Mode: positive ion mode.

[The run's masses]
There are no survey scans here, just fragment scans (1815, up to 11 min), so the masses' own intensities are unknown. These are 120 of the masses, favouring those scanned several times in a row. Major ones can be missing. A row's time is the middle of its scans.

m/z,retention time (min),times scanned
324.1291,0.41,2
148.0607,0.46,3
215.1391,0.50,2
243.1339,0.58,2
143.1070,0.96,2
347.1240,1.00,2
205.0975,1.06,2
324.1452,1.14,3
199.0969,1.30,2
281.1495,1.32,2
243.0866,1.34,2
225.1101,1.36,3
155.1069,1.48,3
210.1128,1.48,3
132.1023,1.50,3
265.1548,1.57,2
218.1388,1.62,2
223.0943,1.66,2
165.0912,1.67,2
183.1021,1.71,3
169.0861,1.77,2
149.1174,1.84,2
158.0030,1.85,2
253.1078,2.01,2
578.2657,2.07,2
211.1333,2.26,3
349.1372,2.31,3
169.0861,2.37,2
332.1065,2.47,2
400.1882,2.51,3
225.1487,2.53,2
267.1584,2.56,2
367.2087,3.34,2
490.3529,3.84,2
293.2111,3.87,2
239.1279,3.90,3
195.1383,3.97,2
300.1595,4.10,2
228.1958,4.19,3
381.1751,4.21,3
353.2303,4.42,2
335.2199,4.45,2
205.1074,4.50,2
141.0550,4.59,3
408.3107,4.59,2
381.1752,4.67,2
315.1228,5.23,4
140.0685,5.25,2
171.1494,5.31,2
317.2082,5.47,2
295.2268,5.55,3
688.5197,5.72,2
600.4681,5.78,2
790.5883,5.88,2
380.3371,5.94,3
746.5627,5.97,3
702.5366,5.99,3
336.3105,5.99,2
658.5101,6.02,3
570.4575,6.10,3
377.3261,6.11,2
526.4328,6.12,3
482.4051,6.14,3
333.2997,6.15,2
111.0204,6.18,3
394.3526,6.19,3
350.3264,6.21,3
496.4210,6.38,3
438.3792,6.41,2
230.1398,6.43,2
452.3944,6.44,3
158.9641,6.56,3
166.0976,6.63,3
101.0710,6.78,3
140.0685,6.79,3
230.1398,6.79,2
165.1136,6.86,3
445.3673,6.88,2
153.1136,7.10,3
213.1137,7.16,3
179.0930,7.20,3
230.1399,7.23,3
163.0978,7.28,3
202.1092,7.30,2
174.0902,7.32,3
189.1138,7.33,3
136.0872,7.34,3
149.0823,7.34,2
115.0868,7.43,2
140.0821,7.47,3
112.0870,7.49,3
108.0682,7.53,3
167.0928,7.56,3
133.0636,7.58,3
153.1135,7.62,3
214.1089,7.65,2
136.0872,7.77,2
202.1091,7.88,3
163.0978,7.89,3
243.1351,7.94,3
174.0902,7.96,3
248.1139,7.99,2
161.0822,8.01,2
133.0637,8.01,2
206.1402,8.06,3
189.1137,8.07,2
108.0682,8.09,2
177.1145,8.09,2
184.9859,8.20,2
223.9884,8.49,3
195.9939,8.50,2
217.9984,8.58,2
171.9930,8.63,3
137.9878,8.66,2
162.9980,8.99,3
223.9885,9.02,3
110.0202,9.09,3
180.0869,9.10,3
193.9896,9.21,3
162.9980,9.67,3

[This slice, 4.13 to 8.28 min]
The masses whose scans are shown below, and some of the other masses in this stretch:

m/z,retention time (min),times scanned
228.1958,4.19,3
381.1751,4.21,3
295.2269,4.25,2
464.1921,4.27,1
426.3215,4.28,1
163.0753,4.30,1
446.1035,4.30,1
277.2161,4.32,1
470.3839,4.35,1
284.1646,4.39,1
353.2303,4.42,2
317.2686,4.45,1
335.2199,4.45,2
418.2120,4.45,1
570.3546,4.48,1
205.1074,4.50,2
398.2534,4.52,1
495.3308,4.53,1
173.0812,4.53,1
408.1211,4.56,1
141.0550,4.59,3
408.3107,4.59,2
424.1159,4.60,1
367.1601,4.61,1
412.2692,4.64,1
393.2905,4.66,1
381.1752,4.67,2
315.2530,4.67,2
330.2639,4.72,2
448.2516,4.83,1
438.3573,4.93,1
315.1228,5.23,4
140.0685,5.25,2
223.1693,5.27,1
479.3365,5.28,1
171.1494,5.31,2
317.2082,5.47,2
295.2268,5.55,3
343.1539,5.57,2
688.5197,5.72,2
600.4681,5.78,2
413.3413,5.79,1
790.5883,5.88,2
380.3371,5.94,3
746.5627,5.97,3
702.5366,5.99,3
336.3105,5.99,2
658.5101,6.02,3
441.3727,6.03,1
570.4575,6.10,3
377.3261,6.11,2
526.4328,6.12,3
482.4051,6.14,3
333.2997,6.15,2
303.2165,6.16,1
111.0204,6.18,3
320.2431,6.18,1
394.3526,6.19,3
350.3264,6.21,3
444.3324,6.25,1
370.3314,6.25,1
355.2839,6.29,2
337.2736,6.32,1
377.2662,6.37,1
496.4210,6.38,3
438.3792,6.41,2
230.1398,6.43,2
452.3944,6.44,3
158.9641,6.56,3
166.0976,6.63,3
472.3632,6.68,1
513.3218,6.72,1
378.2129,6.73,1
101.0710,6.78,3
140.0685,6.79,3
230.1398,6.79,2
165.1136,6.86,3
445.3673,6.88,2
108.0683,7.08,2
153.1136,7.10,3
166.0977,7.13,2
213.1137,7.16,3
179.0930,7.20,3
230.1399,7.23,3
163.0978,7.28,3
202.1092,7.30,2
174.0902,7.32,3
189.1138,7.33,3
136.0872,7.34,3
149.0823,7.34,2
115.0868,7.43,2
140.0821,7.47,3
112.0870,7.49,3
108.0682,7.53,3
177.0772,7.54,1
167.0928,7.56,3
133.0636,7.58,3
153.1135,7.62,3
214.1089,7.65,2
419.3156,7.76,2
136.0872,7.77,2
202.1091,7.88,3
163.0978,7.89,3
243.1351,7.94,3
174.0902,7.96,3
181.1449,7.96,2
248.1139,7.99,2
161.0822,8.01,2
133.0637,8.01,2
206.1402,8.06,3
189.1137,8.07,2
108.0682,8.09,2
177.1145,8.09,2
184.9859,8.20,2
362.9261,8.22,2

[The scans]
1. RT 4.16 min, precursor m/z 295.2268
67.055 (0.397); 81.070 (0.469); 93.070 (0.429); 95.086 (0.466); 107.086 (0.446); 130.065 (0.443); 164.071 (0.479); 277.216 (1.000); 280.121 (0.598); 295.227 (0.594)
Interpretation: The ion is C18H31O3+. Confidence 1.00.
Peak formulas, by exact mass:
- m/z 67.055 C5H7+
- m/z 81.070 C6H9+
- m/z 93.070 C7H9+
- m/z 95.086 C7H11+
- m/z 107.086 C8H11+
- m/z 277.216 C18H29O2+ (loss of H2O)
- m/z 295.227 C18H31O3+ precursor

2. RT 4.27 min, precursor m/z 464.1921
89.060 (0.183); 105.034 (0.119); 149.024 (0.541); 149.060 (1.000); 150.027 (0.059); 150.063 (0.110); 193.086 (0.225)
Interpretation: Ion C23H30NO9+, likely [M+NH4]+ of C23H26O9; structure open. Confidence 0.99.
Chance of each structure for C23H26O9 [M+NH4]+:
- O=C(OCCOCCOC(=O)c1ccccc1C(=O)OCCOCCO)c1ccccc1 (in silico), p=23%
- not listed, p=77%
Peak formulas, by exact mass:
- m/z 89.060 C4H9O2+
- m/z 105.034 C7H5O+
- m/z 149.024 C8H5O3+
- m/z 149.060 C9H9O2+
- m/z 193.086 C11H13O3+

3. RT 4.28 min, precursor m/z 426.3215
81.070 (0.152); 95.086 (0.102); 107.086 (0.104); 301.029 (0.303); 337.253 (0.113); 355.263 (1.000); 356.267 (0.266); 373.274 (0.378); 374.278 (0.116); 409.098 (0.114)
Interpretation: cholic acid, CC(CCC(=O)O)C1CCC2C3C(O)CC4CC(O)CCC4(C)C3CC(O)C12C or a close isomer (C24H40O5, [M+NH4]+). Confidence 0.96. Likely class: Steroids and steroid derivatives.
Chance of each structure for C24H40O5 [M+NH4]+:
- cholic acid, CC(CCC(=O)O)C1CCC2C3C(O)CC4CC(O)CCC4(C)C3CC(O)C12C, p=44%
- Muricholic acid, CC(CCC(=O)O)C1CCC2C3C(O)C(O)C4CC(O)CCC4(C)C3CCC12C, p=10%
- CC(CCC(=O)O)C1C(O)CC2C3C(O)CC4CCCCC4(C)C3CC(O)C21C, p=7%
- CC(CCC(=O)O)C1CC(O)C2C3CCC4CC(O)CCC4(C)C3C(O)CC12C, p=5%
- 1,3,12-Trihydroxycholan-24-oic acid, CC(CCC(=O)O)C1CCC2C3CCC4CC(O)CC(O)C4(C)C3CC(O)C12C, p=4%
- not listed, p=30%
Peak formulas, by exact mass:
- m/z 81.070 C6H9+
- m/z 95.086 C7H11+
- m/z 107.086 C8H11+
- m/z 337.253 C24H33O+
- m/z 355.263 C24H35O2+
- m/z 373.274 C24H37O3+ (loss of 2 H2O + NH3)

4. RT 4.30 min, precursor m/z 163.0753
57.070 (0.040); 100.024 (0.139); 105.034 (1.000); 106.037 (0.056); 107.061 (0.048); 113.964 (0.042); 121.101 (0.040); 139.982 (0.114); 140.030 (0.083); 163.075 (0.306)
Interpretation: The ion is C10H11O2+. Confidence 0.94.
Chance of each structure:
- 3-hydroxypropyl benzoate, O=C(OCCCO)c1ccccc1 as [M+H-H2O]+, p=5%
- Benzoylacetone, CC(=O)CC(=O)c1ccccc1 as [M+H]+, p=5%
- Allyl benzoate, C=CCOC(=O)c1ccccc1 as [M+H]+, p=4%
- not listed, p=86%
Peak formulas, by exact mass:
- m/z 105.034 C7H5O+ (loss of C3H6O)
- m/z 163.075 C10H11O2+ precursor

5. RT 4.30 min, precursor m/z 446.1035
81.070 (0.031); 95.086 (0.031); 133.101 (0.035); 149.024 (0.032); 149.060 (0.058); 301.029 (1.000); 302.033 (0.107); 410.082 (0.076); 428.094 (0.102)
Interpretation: Candidate ion formulas, none certain: C12H26NNaO13P+, score 0.49; C22H22Cl2N3O3+, score 0.25; C19H25ClNO7S+, score 0.18. Precursor loses H2O to 428.094.

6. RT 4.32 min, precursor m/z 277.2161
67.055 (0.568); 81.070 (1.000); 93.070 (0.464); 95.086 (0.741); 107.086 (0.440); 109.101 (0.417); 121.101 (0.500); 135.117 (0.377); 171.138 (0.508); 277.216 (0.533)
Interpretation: The ion is C18H29O2+. Confidence 1.00.
Peak formulas, by exact mass:
- m/z 67.055 C5H7+
- m/z 81.070 C6H9+
- m/z 93.070 C7H9+
- m/z 95.086 C7H11+
- m/z 107.086 C8H11+
- m/z 109.101 C8H13+
- m/z 121.101 C9H13+
- m/z 135.117 C10H15+
- m/z 171.138 C10H19O2+
- m/z 277.216 C18H29O2+ precursor

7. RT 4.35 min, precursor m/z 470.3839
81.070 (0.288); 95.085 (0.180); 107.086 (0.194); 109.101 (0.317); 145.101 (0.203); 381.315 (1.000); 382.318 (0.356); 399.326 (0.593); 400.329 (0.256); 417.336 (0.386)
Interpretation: Ion C27H52NO5+, likely [M+NH4]+ of C27H48O5; structure open. Confidence 0.98. Likely class: Steroids and steroid derivatives.
Chance of each structure for C27H48O5 [M+NH4]+:
- 5beta-Bufol, CC(CCCC(C)(O)CO)C1CCC2C3C(O)CC4CC(O)CCC4(C)C3CC(O)C12C, p=14%
- 5b-Cholestane-3a,7a,12a,24,25-pentol, CC(CCC(O)C(C)(C)O)C1CCC2C3C(O)CC4CC(O)CCC4(C)C3CC(O)C12C, p=8%
- 5b-Cholestane-3a,7a,12a,23R,25-pentol, CC(CC(O)CC(C)(C)O)C1CCC2C3C(O)CC4CC(O)CCC4(C)C3CC(O)C12C, p=5%
- 5beta-cholestane-3alpha,7alpha,12alpha,24,26-pentol, CC(CO)C(O)CCC(C)C1CCC2C3C(O)CC4CC(O)CCC4(C)C3CC(O)C12C, p=4%
- not listed, p=69%
Peak formulas, by exact mass:
- m/z 81.070 C6H9+
- m/z 95.085 C7H11+
- m/z 107.086 C8H11+
- m/z 109.101 C8H13+
- m/z 145.101 C11H13+
- m/z 381.315 C27H41O+
- m/z 399.326 C27H43O2+
- m/z 417.336 C27H45O3+ (loss of 2 H2O + NH3)

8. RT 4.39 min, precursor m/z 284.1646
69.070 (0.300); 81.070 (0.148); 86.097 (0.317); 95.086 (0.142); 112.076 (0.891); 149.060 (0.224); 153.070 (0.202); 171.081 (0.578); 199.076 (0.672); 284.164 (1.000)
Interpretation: Ion C18H22NO2+, likely [M+H]+ of C18H21NO2; structure open. Confidence 0.92.
Chance of each structure for C18H21NO2 [M+H]+:
- O=C(C=CC=CC=Cc1ccc(O)cc1)N1CCCCC1 (in silico), p=14%
- not listed, p=86%
Peak formulas, by exact mass:
- m/z 69.070 C5H9+
- m/z 81.070 C6H9+
- m/z 86.097 C5H12N+
- m/z 95.086 C7H11+
- m/z 112.076 C6H10NO+
- m/z 149.060 C9H9O2+
- m/z 153.070 C12H9+
- m/z 171.081 C12H11O+
- m/z 199.076 C13H11O2+ (loss of C5H11N)
- m/z 284.164 C18H22NO2+ precursor

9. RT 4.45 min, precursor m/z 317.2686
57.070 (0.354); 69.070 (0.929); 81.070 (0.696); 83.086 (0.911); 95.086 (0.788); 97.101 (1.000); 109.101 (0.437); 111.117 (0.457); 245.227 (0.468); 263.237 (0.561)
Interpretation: Ion C18H37O4+, likely [M+H]+ of C18H36O4; structure open. Confidence 0.96.
Peak formulas, by exact mass:
- m/z 57.070 C4H9+
- m/z 69.070 C5H9+
- m/z 81.070 C6H9+
- m/z 83.086 C6H11+
- m/z 95.086 C7H11+
- m/z 97.101 C7H13+
- m/z 109.101 C8H13+
- m/z 111.117 C8H15+
- m/z 245.227 C18H29+
- m/z 263.237 C18H31O+ (loss of 3 H2O)

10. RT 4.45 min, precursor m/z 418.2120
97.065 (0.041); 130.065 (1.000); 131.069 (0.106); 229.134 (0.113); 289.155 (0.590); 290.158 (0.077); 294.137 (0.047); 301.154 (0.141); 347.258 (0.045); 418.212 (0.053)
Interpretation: Ion C25H28N3O3+, likely [M+H]+ of C25H27N3O3; structure open. Confidence 0.83.
Peak formulas, by exact mass:
- m/z 97.065 C6H9O+
- m/z 130.065 C9H8N+
- m/z 229.134 C14H17N2O+
- m/z 289.155 C16H21N2O3+
- m/z 301.154 C17H21N2O3+
- m/z 418.212 C25H28N3O3+ precursor

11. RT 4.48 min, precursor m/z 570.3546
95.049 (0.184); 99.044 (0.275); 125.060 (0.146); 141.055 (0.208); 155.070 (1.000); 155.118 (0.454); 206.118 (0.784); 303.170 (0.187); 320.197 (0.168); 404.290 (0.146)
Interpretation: By mass alone: 155.118 C8H15N2O+, 155.070 C8H11O3+, 141.055 C7H9O3+, 125.060 C7H9O2+, 99.044 C5H7O2+, 95.049 C6H7O+.

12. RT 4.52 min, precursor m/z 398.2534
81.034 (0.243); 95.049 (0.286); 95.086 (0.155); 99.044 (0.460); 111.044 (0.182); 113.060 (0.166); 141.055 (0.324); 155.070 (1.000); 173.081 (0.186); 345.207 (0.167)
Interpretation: Ion formula probably C21H36NO6+. Confidence 0.59.
Peak formulas, by exact mass:
- m/z 81.034 C5H5O+
- m/z 95.049 C6H7O+
- m/z 95.086 C7H11+
- m/z 99.044 C5H7O2+
- m/z 111.044 C6H7O2+
- m/z 113.060 C6H9O2+
- m/z 141.055 C7H9O3+
- m/z 155.070 C8H11O3+
- m/z 173.081 C8H13O4+
- m/z 345.207 C21H29O4+ (loss of 2 H2O + NH3)

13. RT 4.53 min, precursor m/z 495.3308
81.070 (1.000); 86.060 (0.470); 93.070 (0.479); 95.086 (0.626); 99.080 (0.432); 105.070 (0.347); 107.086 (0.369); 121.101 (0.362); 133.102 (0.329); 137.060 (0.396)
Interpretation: The ion is C28H47O7+. Confidence 0.99.
Chance of each structure for C28H46O7 [M+H]+:
- Pladienolide A, CCC(O)C(C)C1OC1CC(C)C=CC=C(C)C1OC(=O)CC(O)CCC(C)(O)C(O)C=CC1C, p=10%
- CCC(O)C(C)C1OC1CC(C)C=CC=CC1OC(=O)C(C)C(O)CCC(C)(O)C(O)C=CC1C, p=7%
- CCC(O)C(C)C1OC1CC(C)(O)C=CC=C(C)C1OC(=O)CC(O)CCC(C)(O)CC=CC1C, p=4%
- CCC(O)C(C)C1OC1CC(C)C=CC=C(C)C1OC(=O)CC(O)CCC(C)(O)CCC(=O)C1C, p=3%
- not listed, p=76%
Peak formulas, by exact mass:
- m/z 81.070 C6H9+
- m/z 93.070 C7H9+
- m/z 95.086 C7H11+
- m/z 99.080 C6H11O+
- m/z 105.070 C8H9+
- m/z 107.086 C8H11+
- m/z 121.101 C9H13+
- m/z 133.102 C10H13+
- m/z 137.060 C8H9O2+

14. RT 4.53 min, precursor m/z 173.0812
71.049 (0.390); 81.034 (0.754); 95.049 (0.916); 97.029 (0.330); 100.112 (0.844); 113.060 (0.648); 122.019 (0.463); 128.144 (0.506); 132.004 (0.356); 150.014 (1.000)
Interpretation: Precursor loses C2H4O2 to 113.060. By mass alone: 113.060 C6H9O2+, 97.029 C5H5O2+, 95.049 C6H7O+, 81.034 C5H5O+, 71.049 C4H7O+.

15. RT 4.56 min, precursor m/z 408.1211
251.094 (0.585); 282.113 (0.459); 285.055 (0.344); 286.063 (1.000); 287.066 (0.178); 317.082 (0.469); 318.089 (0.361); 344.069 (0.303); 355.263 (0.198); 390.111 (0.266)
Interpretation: Ion C20H23ClNO6+, likely [M+H]+ of C20H22ClNO6; structure open. Confidence 0.83.
Chance of each structure for C20H22ClNO6 [M+H]+:
- CCOC(=O)C1C2=COCCN2C(C)=C(C(=O)OC)C1(O)c1ccccc1Cl (in silico), p=15%
- not listed, p=85%
Peak formulas, by exact mass:
- m/z 251.094 C16H13NO2+•
- m/z 282.113 C17H16NO3+
- m/z 285.055 C16H12ClNO2+•
- m/z 286.063 C16H13ClNO2+
- m/z 317.082 C17H16ClNO3+•
- m/z 318.089 C17H17ClNO3+ (loss of C3H6O3)
- m/z 344.069 C18H15ClNO4+
- m/z 390.111 C20H21ClNO5+ (loss of H2O)

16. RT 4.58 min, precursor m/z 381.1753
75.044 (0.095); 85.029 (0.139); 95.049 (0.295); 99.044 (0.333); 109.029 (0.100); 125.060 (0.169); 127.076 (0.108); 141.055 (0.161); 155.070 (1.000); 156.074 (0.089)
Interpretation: The ion is C16H29O10+. Confidence 0.98.
Peak formulas, by exact mass:
- m/z 75.044 C3H7O2+
- m/z 85.029 C4H5O2+
- m/z 95.049 C6H7O+
- m/z 99.044 C5H7O2+
- m/z 109.029 C6H5O2+
- m/z 125.060 C7H9O2+
- m/z 127.076 C7H11O2+
- m/z 141.055 C7H9O3+
- m/z 155.070 C8H11O3+

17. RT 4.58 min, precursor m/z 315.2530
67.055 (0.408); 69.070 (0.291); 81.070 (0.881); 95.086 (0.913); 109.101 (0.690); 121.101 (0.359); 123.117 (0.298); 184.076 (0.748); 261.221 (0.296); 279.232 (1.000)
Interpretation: Level 3: C18H34O4 | [M+H]+ | FA 18:1;O2 or isomer.
Peak formulas, by exact mass:
- m/z 67.055 C5H7+
- m/z 69.070 C5H9+
- m/z 81.070 C6H9+
- m/z 95.086 C7H11+
- m/z 109.101 C8H13+
- m/z 121.101 C9H13+
- m/z 123.117 C9H15+
- m/z 261.221 C18H29O+ (loss of 3 H2O)
- m/z 279.232 C18H31O2+ (loss of 2 H2O)

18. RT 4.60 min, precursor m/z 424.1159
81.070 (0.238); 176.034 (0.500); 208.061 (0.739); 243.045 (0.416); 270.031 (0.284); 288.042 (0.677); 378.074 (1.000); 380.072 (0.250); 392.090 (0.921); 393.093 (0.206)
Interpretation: Likely CCOC(=O)C1=C(COCC(=O)O)NC(C)=C(C(=O)OC)C1c1ccccc1Cl (C20H22ClNO7, [M+H]+). Confidence 0.73.
Chance of each structure for C20H22ClNO7 [M+H]+:
- CCOC(=O)C1=C(COCC(=O)O)NC(C)=C(C(=O)OC)C1c1ccccc1Cl, p=73%
- not listed, p=27%
Peak formulas, by exact mass:
- m/z 81.070 C6H9+
- m/z 176.034 C9H6NO3+
- m/z 208.061 C10H10NO4+
- m/z 288.042 C15H11ClNO3+
- m/z 378.074 C18H17ClNO6+ (loss of C2H6O)
- m/z 392.090 C19H19ClNO6+ (loss of CH4O)

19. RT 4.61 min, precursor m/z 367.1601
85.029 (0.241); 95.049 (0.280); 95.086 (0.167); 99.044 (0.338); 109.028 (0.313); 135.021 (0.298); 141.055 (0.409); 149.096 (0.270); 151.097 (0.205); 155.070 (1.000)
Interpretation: Ion formula probably C15H27O10+. Confidence 0.88.
Peak formulas, by exact mass:
- m/z 85.029 C4H5O2+
- m/z 95.049 C6H7O+
- m/z 95.086 C7H11+
- m/z 99.044 C5H7O2+
- m/z 109.028 C6H5O2+
- m/z 141.055 C7H9O3+
- m/z 149.096 C10H13O+
- m/z 151.097 C6H15O4+
- m/z 155.070 C8H11O3+

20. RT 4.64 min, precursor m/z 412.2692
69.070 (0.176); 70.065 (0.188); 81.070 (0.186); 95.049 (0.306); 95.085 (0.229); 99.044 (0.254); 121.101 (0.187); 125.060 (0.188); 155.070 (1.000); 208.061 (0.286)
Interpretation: Ion formula probably C22H38NO6+. Confidence 0.82.
Peak formulas, by exact mass:
- m/z 69.070 C5H9+
- m/z 81.070 C6H9+
- m/z 95.049 C6H7O+
- m/z 95.085 C7H11+
- m/z 99.044 C5H7O2+
- m/z 121.101 C9H13+
- m/z 125.060 C7H9O2+
- m/z 155.070 C8H11O3+
- m/z 208.061 C10H10NO4+

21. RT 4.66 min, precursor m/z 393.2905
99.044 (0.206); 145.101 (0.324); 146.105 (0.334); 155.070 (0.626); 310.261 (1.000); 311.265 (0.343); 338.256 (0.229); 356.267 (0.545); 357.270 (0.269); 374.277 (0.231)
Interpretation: By mass alone: 155.070 C8H11O3+, 145.101 C11H13+, 99.044 C5H7O2+.

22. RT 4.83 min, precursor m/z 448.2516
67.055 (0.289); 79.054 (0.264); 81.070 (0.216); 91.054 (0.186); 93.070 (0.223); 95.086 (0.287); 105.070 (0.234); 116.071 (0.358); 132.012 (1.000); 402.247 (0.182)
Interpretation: Best formula C25H37NO4S as [M+H]+; not identified further.
Peak formulas, by exact mass:
- m/z 67.055 C5H7+
- m/z 79.054 C6H7+
- m/z 81.070 C6H9+
- m/z 91.054 C7H7+
- m/z 93.070 C7H9+
- m/z 95.086 C7H11+
- m/z 105.070 C8H9+
- m/z 116.071 C5H10NO2+
- m/z 132.012 C4H6NO2S+
- m/z 402.247 C24H36NO2S+ (loss of CH2O2)

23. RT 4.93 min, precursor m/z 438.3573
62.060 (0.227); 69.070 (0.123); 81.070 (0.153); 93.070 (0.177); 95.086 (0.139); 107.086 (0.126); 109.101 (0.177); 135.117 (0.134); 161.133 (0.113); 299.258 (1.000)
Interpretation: Ion formula probably C26H48NO4+. Confidence 0.59.
Peak formulas, by exact mass:
- m/z 62.060 C2H8NO+
- m/z 69.070 C5H9+
- m/z 81.070 C6H9+
- m/z 93.070 C7H9+
- m/z 95.086 C7H11+
- m/z 107.086 C8H11+
- m/z 109.101 C8H13+
- m/z 135.117 C10H15+
- m/z 161.133 C12H17+
- m/z 299.258 C18H35O3+

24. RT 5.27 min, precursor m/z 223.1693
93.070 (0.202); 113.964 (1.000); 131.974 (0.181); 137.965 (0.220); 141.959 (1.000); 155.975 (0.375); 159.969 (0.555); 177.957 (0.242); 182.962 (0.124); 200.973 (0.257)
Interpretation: Ion C14H23O2+, likely [M+H]+ of C14H22O2; structure open. Some main peaks are unassigned, so the spectrum may be mixed.

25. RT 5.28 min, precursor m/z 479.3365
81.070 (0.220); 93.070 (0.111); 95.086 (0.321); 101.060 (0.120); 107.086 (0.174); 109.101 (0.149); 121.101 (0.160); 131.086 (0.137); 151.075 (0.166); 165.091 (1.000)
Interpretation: Ion C28H47O6+, likely [M+H]+ of C28H46O6; structure open. Confidence 0.77.
Peak formulas, by exact mass:
- m/z 81.070 C6H9+
- m/z 93.070 C7H9+
- m/z 95.086 C7H11+
- m/z 101.060 C5H9O2+
- m/z 107.086 C8H11+
- m/z 109.101 C8H13+
- m/z 121.101 C9H13+
- m/z 131.086 C10H11+
- m/z 151.075 C9H11O2+
- m/z 165.091 C10H13O2+

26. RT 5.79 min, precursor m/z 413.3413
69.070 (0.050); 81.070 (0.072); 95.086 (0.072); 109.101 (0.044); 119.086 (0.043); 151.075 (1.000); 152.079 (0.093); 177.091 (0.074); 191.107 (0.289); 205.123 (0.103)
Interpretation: [M+H]+ of C28H44O2; a weak lead is CC(C)=CCCC(C)CCCC(C)=CCCC1(C)CCc2cc(O)c(C)c(C)c2O1 or something close to it. Confidence 0.51.
Chance of each structure for C28H44O2 [M+H]+:
- CC(C)=CCCC(C)CCCC(C)=CCCC1(C)CCc2cc(O)c(C)c(C)c2O1, p=16%
- CC(=CCCC1(C)CCc2c(C)c(O)cc(C)c2O1)CCC=C(C)CCCC(C)C, p=16%
- C=CC(C(C)CCC=C(C)CCCC(C)C)C1(C)CCc2c(C)c(O)cc(C)c2O1, p=4%
- not listed, p=64%
Peak formulas, by exact mass:
- m/z 69.070 C5H9+
- m/z 81.070 C6H9+
- m/z 95.086 C7H11+
- m/z 109.101 C8H13+
- m/z 119.086 C9H11+
- m/z 151.075 C9H11O2+
- m/z 177.091 C11H13O2+
- m/z 191.107 C12H15O2+
- m/z 205.123 C13H17O2+

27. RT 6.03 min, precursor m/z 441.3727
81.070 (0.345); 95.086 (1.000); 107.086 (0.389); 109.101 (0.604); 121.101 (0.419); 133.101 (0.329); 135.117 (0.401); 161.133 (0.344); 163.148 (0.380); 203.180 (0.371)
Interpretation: The ion is C30H49O2+. Confidence 1.00.
Peak formulas, by exact mass:
- m/z 81.070 C6H9+
- m/z 95.086 C7H11+
- m/z 107.086 C8H11+
- m/z 109.101 C8H13+
- m/z 121.101 C9H13+
- m/z 133.101 C10H13+
- m/z 135.117 C10H15+
- m/z 161.133 C12H17+
- m/z 163.148 C12H19+
- m/z 203.180 C15H23+

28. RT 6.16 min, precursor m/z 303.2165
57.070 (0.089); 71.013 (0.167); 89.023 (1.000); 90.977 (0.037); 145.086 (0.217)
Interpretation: Tentatively dibutyl 2-butoxybutanedioate, CCCCOC(=O)CC(OCCCC)C(=O)OCCCC (C16H30O5, [M+H]+). Confidence 0.60.
Chance of each structure for C16H30O5 [M+H]+:
- dibutyl 2-butoxybutanedioate, CCCCOC(=O)CC(OCCCC)C(=O)OCCCC, p=60%
- bis(2-methylpropyl) 2-(2-methylpropoxy)butanedioate, CC(C)COC(=O)CC(OCC(C)C)C(=O)OCC(C)C, p=9%
- not listed, p=31%
Peak formulas, by exact mass:
- m/z 57.070 C4H9+
- m/z 71.013 C3H3O2+
- m/z 89.023 C3H5O3+
- m/z 145.086 C7H13O3+

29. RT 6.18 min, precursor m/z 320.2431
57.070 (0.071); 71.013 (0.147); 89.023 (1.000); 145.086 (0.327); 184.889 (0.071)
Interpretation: Comes out with scan 28, and the two masses fit one molecule, C16H30O5, as [M+H]+ there and [M+NH4]+ here. That would make the ion C16H34NO5+.
Peak formulas, by exact mass:
- m/z 57.070 C4H9+
- m/z 71.013 C3H3O2+
- m/z 89.023 C3H5O3+
- m/z 145.086 C7H13O3+

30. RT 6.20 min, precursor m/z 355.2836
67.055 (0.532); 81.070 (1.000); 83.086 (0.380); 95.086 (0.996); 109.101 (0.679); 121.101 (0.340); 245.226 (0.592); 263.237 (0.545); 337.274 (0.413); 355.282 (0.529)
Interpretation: Tentative: MG 18:2 (C21H38O4, [M+H]+).
Peak formulas, by exact mass:
- m/z 81.070 C6H9+
- m/z 83.086 C6H11+
- m/z 95.086 C7H11+
- m/z 109.101 C8H13+
- m/z 121.101 C9H13+
- m/z 245.226 C18H29+
- m/z 263.237 C18H31O+ (loss of C3H8O3)
- m/z 337.274 C21H37O3+ (loss of H2O)
- m/z 355.282 C21H39O4+ precursor

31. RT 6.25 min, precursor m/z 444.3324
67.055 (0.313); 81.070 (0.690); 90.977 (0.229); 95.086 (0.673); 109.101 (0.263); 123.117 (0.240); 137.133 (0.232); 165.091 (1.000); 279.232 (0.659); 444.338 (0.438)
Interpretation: Ion C24H46NO6+, likely [M+NH4]+ of C24H42O6; structure open. Confidence 0.95.
Peak formulas, by exact mass:
- m/z 67.055 C5H7+
- m/z 81.070 C6H9+
- m/z 95.086 C7H11+
- m/z 109.101 C8H13+
- m/z 123.117 C9H15+
- m/z 137.133 C10H17+
- m/z 165.091 C10H13O2+
- m/z 279.232 C18H31O2+

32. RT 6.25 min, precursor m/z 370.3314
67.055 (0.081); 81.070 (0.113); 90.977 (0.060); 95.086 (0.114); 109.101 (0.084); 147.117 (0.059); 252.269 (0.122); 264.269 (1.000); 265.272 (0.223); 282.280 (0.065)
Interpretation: Tentatively the lipid Cer 22:1;O2 (C22H43NO3, [M+H]+). Confidence 0.64.
Peak formulas, by exact mass:
- m/z 67.055 C5H7+
- m/z 81.070 C6H9+
- m/z 95.086 C7H11+
- m/z 109.101 C8H13+
- m/z 147.117 C11H15+
- m/z 252.269 C17H34N+
- m/z 264.269 C18H34N+
- m/z 282.280 C18H36NO+ (loss of C4H8O2)

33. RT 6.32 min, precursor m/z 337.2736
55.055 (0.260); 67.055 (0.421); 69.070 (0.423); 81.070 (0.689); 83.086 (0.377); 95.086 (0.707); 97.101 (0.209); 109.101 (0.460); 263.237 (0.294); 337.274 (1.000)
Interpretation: Appears at about the same time as scan 30, and together they fit one molecule, C21H38O4, as [M+H]+ there and [M+H-H2O]+ here. That would make the ion C21H37O3+.
Peak formulas, by exact mass:
- m/z 55.055 C4H7+
- m/z 67.055 C5H7+
- m/z 69.070 C5H9+
- m/z 81.070 C6H9+
- m/z 83.086 C6H11+
- m/z 95.086 C7H11+
- m/z 97.101 C7H13+
- m/z 109.101 C8H13+
- m/z 263.237 C18H31O+ (loss of C3H6O2)
- m/z 337.274 C21H37O3+ precursor

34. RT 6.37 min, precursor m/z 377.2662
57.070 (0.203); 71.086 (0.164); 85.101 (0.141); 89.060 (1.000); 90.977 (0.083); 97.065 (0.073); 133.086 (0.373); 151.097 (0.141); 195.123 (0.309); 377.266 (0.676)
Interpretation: Comes out with scan 30, and together they fit one molecule, C21H38O4, as [M+H]+ there and [M+Na]+ here. So this ion is probably C21H38NaO4+.
Peak formulas, by exact mass:
- m/z 57.070 C4H9+
- m/z 71.086 C5H11+
- m/z 85.101 C6H13+
- m/z 97.065 C6H9O+
- m/z 151.097 C6H15O4+
- m/z 377.266 C21H38NaO4+ precursor

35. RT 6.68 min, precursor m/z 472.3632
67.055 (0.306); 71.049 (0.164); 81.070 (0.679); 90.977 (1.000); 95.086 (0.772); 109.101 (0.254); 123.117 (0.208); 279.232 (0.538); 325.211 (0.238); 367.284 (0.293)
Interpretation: Ion formula probably C26H50NO6+. The call may need more than this one scan. Confidence 0.68.
Peak formulas, by exact mass:
- m/z 67.055 C5H7+
- m/z 71.049 C4H7O+
- m/z 81.070 C6H9+
- m/z 95.086 C7H11+
- m/z 109.101 C8H13+
- m/z 123.117 C9H15+
- m/z 279.232 C18H31O2+
- m/z 367.284 C22H39O4+

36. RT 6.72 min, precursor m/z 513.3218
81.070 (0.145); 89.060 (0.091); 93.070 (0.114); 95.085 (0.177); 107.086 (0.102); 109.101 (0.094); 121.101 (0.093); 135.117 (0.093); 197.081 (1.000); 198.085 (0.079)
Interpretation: Ion C31H45O6+, likely [M+H]+ of C31H44O6; structure open. Confidence 0.76.
Peak formulas, by exact mass:
- m/z 81.070 C6H9+
- m/z 93.070 C7H9+
- m/z 95.085 C7H11+
- m/z 107.086 C8H11+
- m/z 109.101 C8H13+
- m/z 121.101 C9H13+
- m/z 135.117 C10H15+
- m/z 197.081 C10H13O4+

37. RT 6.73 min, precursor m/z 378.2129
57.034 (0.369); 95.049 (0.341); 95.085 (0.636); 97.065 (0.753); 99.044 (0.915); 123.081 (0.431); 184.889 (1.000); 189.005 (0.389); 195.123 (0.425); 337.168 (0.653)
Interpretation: By mass alone: 123.081 C8H11O+, 99.044 C5H7O2+, 97.065 C6H9O+, 95.085 C7H11+, 95.049 C6H7O+, 57.034 C3H5O+.

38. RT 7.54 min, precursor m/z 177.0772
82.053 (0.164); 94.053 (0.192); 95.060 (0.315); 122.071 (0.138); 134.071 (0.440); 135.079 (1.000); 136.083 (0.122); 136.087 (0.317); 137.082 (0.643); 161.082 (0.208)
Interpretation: Ion formula probably C8H9N4O+. Confidence 0.85.
Peak formulas, by exact mass:
- m/z 94.053 C5H6N2+•
- m/z 95.060 C5H7N2+ (loss of C3H2N2O)
- m/z 122.071 C6H8N3+ (loss of C2HNO)
- m/z 134.071 C7H8N3+ (loss of HNCO)
- m/z 135.079 C7H9N3+•

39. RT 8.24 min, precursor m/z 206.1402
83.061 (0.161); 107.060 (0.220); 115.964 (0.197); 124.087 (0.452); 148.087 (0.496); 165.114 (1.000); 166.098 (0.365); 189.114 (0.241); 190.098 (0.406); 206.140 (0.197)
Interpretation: The ion is C10H16N5+. Confidence 0.99.
Peak formulas, by exact mass:
- m/z 83.061 C4H7N2+
- m/z 107.060 C6H7N2+ (loss of C4H9N3)
- m/z 124.087 C6H10N3+ (loss of C4H6N2)
- m/z 148.087 C8H10N3+ (loss of C2H6N2)
- m/z 165.114 C8H13N4+ (loss of C2H3N)
- m/z 189.114 C10H13N4+ (loss of NH3)
- m/z 206.140 C10H16N5+ precursor

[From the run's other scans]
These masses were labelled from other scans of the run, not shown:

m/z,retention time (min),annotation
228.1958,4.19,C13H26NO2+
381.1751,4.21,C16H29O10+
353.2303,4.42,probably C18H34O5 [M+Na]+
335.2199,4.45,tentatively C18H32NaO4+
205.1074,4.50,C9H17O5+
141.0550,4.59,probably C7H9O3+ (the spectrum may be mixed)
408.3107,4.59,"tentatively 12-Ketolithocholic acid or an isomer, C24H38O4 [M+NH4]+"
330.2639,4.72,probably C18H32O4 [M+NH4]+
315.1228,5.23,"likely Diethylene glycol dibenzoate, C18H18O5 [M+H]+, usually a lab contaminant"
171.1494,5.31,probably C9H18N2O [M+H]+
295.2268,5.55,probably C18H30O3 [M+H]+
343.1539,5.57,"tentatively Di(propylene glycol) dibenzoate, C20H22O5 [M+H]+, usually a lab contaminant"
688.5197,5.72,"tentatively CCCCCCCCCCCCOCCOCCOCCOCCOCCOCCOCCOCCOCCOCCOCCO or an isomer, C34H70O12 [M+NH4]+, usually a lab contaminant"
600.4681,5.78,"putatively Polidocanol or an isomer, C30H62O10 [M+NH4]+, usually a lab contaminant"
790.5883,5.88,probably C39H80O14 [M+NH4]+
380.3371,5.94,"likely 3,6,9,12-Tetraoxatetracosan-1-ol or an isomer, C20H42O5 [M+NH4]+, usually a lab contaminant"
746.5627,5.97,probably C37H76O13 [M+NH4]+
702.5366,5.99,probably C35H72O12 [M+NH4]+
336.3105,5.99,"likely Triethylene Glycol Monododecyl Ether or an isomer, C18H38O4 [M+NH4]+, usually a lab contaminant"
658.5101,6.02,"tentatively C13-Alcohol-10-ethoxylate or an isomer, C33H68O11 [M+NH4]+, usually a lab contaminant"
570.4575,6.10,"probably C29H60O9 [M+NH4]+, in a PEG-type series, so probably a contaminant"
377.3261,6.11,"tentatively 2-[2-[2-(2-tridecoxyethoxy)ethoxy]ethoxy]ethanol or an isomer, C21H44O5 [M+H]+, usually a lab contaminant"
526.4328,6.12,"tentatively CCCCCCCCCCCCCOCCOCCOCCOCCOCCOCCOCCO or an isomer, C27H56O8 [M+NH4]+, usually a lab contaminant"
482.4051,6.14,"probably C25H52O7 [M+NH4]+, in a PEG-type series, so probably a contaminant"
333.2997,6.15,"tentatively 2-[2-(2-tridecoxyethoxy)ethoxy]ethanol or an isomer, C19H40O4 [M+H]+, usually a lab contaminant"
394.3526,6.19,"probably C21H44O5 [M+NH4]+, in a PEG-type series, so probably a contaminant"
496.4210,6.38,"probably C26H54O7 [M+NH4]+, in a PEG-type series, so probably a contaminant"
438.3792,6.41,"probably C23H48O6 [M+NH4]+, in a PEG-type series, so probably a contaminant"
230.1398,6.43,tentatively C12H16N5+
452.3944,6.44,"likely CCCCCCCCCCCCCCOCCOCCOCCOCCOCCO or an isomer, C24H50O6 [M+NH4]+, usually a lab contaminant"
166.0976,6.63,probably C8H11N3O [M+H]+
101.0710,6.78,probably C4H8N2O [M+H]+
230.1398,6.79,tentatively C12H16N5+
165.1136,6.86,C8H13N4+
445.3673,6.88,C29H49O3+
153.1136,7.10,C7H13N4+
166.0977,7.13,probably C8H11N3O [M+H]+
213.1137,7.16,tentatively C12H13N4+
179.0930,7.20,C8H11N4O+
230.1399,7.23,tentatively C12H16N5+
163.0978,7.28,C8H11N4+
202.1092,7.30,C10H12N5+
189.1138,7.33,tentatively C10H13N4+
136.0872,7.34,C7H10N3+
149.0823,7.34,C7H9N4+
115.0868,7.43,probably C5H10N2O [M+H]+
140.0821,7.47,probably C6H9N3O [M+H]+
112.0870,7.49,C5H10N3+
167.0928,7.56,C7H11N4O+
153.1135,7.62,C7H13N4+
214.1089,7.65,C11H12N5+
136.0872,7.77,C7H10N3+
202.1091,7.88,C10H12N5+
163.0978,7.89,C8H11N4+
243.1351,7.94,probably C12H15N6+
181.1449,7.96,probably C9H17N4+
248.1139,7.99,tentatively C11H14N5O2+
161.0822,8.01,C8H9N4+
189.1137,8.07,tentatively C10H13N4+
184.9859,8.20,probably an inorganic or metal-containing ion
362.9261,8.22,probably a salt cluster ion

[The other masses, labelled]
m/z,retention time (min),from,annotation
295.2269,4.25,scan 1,C18H31O3+
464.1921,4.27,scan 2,probably C23H26O9 [M+NH4]+
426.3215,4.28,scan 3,"cholic acid or an isomer, C24H40O5 [M+NH4]+"
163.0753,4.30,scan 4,C10H11O2+
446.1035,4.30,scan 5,unassigned
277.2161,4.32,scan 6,C18H29O2+
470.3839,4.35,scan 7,probably C27H48O5 [M+NH4]+
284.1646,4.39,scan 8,probably C18H21NO2 [M+H]+
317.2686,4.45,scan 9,probably C18H36O4 [M+H]+
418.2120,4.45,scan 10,probably C25H27N3O3 [M+H]+
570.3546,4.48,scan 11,unassigned
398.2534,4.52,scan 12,tentatively C21H36NO6+
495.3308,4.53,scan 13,C28H47O7+
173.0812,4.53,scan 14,unassigned
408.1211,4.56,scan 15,probably C20H22ClNO6 [M+H]+
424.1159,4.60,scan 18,"likely CCOC(=O)C1=C(COCC(=O)O)NC(C)=C(C(=O)OC)C1c1ccccc1Cl, C20H22ClNO7 [M+H]+"
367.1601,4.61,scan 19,tentatively C15H27O10+
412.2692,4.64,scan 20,tentatively C22H38NO6+
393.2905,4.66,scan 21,unassigned
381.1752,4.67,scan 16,C16H29O10+
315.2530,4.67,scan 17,"tentatively FA 18:1;O2 or an isomer, C18H34O4 [M+H]+"
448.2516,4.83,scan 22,probably C25H37NO4S [M+H]+
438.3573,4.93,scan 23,tentatively C26H48NO4+
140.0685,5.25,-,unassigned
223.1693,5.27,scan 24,probably C14H22O2 [M+H]+ (the spectrum may be mixed)
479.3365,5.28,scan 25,probably C28H46O6 [M+H]+
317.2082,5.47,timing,probably [M+Na]+ of the molecule that gives 295.2268 (C18H30O3)
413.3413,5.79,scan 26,"tentatively CC(C)=CCCC(C)CCCC(C)=CCCC1(C)CCc2cc(O)c(C)c(C)c2O1 or an isomer, C28H44O2 [M+H]+"
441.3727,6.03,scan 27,C30H49O2+
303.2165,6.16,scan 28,"tentatively dibutyl 2-butoxybutanedioate, C16H30O5 [M+H]+, usually a lab contaminant"
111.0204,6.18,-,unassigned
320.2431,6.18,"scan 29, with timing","probably [M+NH4]+ of the molecule that gives 303.2165 (tentatively dibutyl 2-butoxybutanedioate), usually a lab contaminant"
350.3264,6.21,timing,"probably [M+NH4]+ of the molecule that gives 333.2997 (tentatively 2-[2-(2-tridecoxyethoxy)ethoxy]ethanol or an isomer), usually a lab contaminant"
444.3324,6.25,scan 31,probably C24H42O6 [M+NH4]+
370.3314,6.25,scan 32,"tentatively Cer 22:1;O2, C22H43NO3 [M+H]+"
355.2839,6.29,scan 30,"tentatively MG 18:2 or an isomer, C21H38O4 [M+H]+"
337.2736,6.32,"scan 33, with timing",probably [M+H-H2O]+ of the molecule that gives 355.2839 (tentatively MG 18:2 or an isomer)
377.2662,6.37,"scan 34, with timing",probably [M+Na]+ of the molecule that gives 355.2839 (tentatively MG 18:2 or an isomer)
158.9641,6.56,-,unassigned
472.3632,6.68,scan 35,tentatively C26H50NO6+
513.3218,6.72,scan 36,probably C31H44O6 [M+H]+
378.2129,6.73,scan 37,unassigned
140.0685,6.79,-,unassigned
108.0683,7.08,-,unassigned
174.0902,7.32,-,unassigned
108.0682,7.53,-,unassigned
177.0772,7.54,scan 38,tentatively C8H9N4O+
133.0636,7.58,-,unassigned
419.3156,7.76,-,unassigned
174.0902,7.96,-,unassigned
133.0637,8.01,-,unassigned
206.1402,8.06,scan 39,C10H16N5+
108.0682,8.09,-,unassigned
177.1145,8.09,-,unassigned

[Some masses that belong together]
- At 5.55 min, 2 masses probably come from one molecule, C18H30O3: 295.2268 [M+H]+ and 317.2082 [M+Na]+.
- At 6.15 min, 2 masses probably come from one molecule, tentatively 2-[2-(2-tridecoxyethoxy)ethoxy]ethanol or an isomer (C19H40O4), usually a lab contaminant: 333.2997 [M+H]+ and 350.3264 [M+NH4]+.
- At 6.16 min, 2 masses probably come from one molecule, tentatively dibutyl 2-butoxybutanedioate (C16H30O5), usually a lab contaminant: 303.2165 [M+H]+ and 320.2431 [M+NH4]+.
- At 6.29 min, 3 masses probably come from one molecule, tentatively MG 18:2 or an isomer (C21H38O4): 355.2839 [M+H]+, 377.2662 [M+Na]+ and 337.2736 [M+H-H2O]+.